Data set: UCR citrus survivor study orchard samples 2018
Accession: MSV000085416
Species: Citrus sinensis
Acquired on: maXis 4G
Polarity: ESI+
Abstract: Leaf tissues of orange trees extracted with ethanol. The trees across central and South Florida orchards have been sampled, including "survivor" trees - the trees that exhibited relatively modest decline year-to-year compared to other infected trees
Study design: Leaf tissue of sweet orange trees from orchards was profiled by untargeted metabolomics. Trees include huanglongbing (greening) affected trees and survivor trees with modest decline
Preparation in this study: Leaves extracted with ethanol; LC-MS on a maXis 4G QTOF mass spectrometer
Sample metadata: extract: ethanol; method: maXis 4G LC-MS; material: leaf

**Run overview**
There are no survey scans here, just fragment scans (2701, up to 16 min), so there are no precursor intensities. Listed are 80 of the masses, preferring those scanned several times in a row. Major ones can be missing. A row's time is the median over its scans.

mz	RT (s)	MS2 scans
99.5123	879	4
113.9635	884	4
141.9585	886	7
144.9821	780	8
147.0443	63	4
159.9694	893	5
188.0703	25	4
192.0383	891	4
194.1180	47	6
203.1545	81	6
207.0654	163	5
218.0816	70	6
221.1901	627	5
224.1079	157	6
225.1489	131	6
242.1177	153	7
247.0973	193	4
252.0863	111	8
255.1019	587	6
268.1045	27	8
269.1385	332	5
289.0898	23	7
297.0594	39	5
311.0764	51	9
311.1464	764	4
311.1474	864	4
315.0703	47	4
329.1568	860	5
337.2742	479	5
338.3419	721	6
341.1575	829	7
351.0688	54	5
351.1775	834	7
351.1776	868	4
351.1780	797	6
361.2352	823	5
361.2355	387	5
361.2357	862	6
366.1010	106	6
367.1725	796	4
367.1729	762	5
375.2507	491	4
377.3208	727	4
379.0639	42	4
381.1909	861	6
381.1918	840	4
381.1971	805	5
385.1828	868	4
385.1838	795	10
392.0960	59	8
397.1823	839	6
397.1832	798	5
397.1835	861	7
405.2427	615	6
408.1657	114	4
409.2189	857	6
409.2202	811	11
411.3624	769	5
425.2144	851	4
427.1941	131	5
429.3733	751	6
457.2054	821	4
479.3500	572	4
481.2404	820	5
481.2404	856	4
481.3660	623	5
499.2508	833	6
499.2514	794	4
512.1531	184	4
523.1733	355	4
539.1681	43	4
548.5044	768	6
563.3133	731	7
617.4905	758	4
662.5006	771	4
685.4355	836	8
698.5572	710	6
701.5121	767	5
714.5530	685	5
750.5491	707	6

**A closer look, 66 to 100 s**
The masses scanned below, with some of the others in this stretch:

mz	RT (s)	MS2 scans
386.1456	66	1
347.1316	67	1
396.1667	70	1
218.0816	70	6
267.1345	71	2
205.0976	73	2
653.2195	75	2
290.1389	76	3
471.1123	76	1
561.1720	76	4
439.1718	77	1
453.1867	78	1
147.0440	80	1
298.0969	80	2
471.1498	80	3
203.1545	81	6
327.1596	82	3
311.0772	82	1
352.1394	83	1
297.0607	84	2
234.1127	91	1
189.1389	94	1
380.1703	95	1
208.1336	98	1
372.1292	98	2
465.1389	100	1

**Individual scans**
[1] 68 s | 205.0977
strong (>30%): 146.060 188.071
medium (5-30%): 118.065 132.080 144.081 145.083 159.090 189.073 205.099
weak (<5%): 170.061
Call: Neutral losses: H3N (ammonia) to 188.071. [M+H]+ of Tryptophan (C11H12N2O2); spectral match. NC(Cc1c[nH]c2ccccc12)C(=O)O Could also be O=C(O)CNCc1c[nH]c2ccccc12. Compound class: Organoheterocyclic compounds > Indoles and derivatives.

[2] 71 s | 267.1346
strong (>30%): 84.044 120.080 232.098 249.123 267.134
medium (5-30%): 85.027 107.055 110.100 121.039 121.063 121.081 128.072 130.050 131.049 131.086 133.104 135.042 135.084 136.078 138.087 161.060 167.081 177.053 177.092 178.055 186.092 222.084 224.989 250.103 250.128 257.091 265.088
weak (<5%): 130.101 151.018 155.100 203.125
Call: Assigned ions: 249.123 C13H17N2O3+, 130.050 C5H8NO3+, 120.080 C8H10N+, 84.044 C4H6NO+. Likely formula C13H18N2O4 ([M+H]+, ion C13H19N2O4+). (p = 0.90) Likely class: Carboxylic acids and derivatives.

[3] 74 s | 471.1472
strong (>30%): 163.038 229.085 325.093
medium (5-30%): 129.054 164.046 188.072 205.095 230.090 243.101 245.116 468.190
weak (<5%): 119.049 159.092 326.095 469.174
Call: Fragment formulas: 229.085 C14H13O3+, 163.038 C9H7O3+. Likely formula C21H26O12 ([M+H]+, ion C21H27O12+). (p = 0.79).
Possible structures for C21H26O12 [M+H]+ (probability): CC1OC(OCC2OC(Oc3ccc4ccc(=O)oc4c3)C(O)C(O)C2O)C(O)C(O)C1O 0.52 | CC1OC(OC2C(Oc3ccc4ccc(=O)oc4c3)OC(CO)C(O)C2O)C(O)C(O)C1O 0.08 | not listed 0.40

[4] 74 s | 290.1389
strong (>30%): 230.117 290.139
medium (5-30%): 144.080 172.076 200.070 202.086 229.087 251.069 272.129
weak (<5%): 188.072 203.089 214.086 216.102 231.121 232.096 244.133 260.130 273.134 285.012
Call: Peaks explained: 272.129 C16H18NO3+, 230.117 C14H16NO2+, 229.087 C14H13O3+, 202.086 C12H12NO2+, 200.070 C12H10NO2+, 172.076 C11H10NO+. Likely formula C16H19NO4 ([M+H]+, ion C16H20NO4+). (p = 0.97) Likely class: Quinolines and derivatives.

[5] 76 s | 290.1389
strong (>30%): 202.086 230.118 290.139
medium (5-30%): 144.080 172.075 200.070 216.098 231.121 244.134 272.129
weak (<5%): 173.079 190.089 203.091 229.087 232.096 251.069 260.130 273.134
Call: Assigned ions: 272.129 C16H18NO3+, 230.118 C14H16NO2+, 202.086 C12H12NO2+, 172.075 C11H10NO+. Likely formula C16H19NO4 ([M+H]+, ion C16H20NO4+). (p = 0.98) Likely class: Quinolines and derivatives.

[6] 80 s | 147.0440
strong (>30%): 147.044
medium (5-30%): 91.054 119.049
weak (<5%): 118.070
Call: Assigned product ions: 119.049 C8H7O+, 91.054 C7H7+. Composition C9H7O2+; not identified further. (p = 1.00)

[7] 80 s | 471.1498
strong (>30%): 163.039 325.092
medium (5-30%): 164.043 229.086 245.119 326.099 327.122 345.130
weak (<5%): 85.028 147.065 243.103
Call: Fragment formulas: 327.122 C19H19O5+, 325.092 C15H17O8+, 243.103 C15H15O3+, 229.086 C14H13O3+, 163.039 C9H7O3+, 85.028 C4H5O2+. Likely formula C21H26O12 ([M+H]+, ion C21H27O12+). (p = 0.93).
Possible structures for C21H26O12 [M+H]+ (probability): CC1OC(OCC2OC(Oc3ccc4ccc(=O)oc4c3)C(O)C(O)C2O)C(O)C(O)C1O 0.43 | CC1OC(OC2C(Oc3ccc4ccc(=O)oc4c3)OC(CO)C(O)C2O)C(O)C(O)C1O 0.06 | not listed 0.51

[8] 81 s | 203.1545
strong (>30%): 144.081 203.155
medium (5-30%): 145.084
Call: Composition C13H19N2+; not identified further. (p = 1.00) Likely class: Indoles and derivatives.

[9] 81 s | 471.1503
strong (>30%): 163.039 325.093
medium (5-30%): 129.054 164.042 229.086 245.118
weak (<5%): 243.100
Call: Fragments: 325.093 C15H17O8+, 229.086 C14H13O3+, 163.039 C9H7O3+, 129.054 C6H9O3+. Likely formula C21H26O12 ([M+H]+, ion C21H27O12+). (p = 0.95).
Possible structures for C21H26O12 [M+H]+ (probability): CC1OC(OCC2OC(Oc3ccc4ccc(=O)oc4c3)C(O)C(O)C2O)C(O)C(O)C1O 0.43 | CC1OC(OC2C(Oc3ccc4ccc(=O)oc4c3)OC(CO)C(O)C2O)C(O)C(O)C1O 0.06 | not listed 0.51

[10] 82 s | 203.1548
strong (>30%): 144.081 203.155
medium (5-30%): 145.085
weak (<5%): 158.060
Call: Composition C13H19N2+; not identified further. (p = 1.00) Likely class: Indoles and derivatives.

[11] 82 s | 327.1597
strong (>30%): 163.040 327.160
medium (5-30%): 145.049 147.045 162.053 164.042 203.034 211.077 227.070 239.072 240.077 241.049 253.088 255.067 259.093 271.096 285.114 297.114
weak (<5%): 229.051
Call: Fragment formulas: 285.114 C17H17O4+, 271.096 C16H15O4+, 241.049 C14H9O4+, 163.040 C9H7O3+. Likely formula C20H22O4 ([M+H]+, ion C20H23O4+). (p = 0.97).
Possible structures for C20H22O4 [M+H]+ (probability): C=CC(C)(C)c1c(OC)c2c(c3ccc(=O)oc13)OC(C)(C)C=C2 0.10 | Dentatin, C=CC(C)(C)c1c2c(c(OC)c3ccc(=O)oc13)C=CC(C)(C)O2 0.08 | not listed 0.82

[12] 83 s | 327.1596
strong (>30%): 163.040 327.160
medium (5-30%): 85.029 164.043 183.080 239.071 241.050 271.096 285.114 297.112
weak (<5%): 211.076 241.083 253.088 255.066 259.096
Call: Assigned product ions: 271.096 C16H15O4+, 239.071 C15H11O3+, 163.040 C9H7O3+. Likely formula C20H22O4 ([M+H]+, ion C20H23O4+). (p = 0.97).
Possible structures for C20H22O4 [M+H]+ (probability): C=CC(C)(C)c1c(OC)c2c(c3ccc(=O)oc13)OC(C)(C)C=C2 0.10 | Dentatin, C=CC(C)(C)c1c2c(c(OC)c3ccc(=O)oc13)C=CC(C)(C)O2 0.08 | not listed 0.82

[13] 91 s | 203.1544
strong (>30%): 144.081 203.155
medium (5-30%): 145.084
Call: Composition C13H19N2+; not identified further. (p = 1.00) Likely class: Indoles and derivatives.

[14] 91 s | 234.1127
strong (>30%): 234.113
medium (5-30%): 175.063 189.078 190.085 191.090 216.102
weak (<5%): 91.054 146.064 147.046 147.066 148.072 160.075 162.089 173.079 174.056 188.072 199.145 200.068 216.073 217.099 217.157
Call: Composition C13H16NO3+; not identified further. A better scan would help confirm this. (p = 0.97)

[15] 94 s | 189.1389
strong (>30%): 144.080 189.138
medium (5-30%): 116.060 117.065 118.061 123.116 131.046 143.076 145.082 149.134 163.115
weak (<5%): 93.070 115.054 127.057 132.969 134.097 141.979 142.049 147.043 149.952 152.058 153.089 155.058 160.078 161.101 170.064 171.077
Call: Likely formula C12H16N2 ([M+H]+, ion C12H17N2+). (p = 0.87). Likely class: Indoles and derivatives.
Possible structures for C12H16N2 [M+H]+ (probability): N,N-Dimethyltryptamine, CN(C)CCc1c[nH]c2ccccc12 0.10 | 2-Methyl Gramine, Cc1[nH]c2ccccc2c1CN(C)C 0.03 | not listed 0.87

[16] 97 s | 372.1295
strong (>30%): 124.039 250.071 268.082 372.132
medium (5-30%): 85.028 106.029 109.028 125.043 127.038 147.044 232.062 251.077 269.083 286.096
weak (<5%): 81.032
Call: Likely formula C16H21NO9 ([M+H]+, ion C16H22NO9+). (p = 0.99).
Possible structures for C16H21NO9 [M+H]+ (probability): CC(C)(OC1OC(COC(=O)c2cccnc2)C(O)C(O)C1O)C(=O)O (in silico) 0.13 | not listed 0.87

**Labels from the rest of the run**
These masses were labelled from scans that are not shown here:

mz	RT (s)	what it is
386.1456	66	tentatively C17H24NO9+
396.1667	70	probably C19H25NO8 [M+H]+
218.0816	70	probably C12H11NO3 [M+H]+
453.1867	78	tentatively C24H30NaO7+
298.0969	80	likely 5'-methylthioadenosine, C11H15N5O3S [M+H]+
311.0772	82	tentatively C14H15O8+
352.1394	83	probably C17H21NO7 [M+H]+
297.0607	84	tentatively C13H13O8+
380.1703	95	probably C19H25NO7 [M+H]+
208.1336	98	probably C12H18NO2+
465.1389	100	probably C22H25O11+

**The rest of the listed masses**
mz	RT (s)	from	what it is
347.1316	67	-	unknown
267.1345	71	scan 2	probably C13H18N2O4 [M+H]+
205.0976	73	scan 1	putatively Tryptophan or an isomer, C11H12N2O2 [M+H]+
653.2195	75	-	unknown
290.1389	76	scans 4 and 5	probably C16H19NO4 [M+H]+
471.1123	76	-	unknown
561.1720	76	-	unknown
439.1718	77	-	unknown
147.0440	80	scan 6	C9H7O2+
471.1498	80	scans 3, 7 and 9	probably C21H26O12 [M+H]+
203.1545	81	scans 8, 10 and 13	C13H19N2+
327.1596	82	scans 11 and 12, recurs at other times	probably C20H22O4 [M+H]+ (perhaps background, or a peak's tail)
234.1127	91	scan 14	probably C13H16NO3+
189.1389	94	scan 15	probably C12H16N2 [M+H]+
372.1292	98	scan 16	probably C16H21NO9 [M+H]+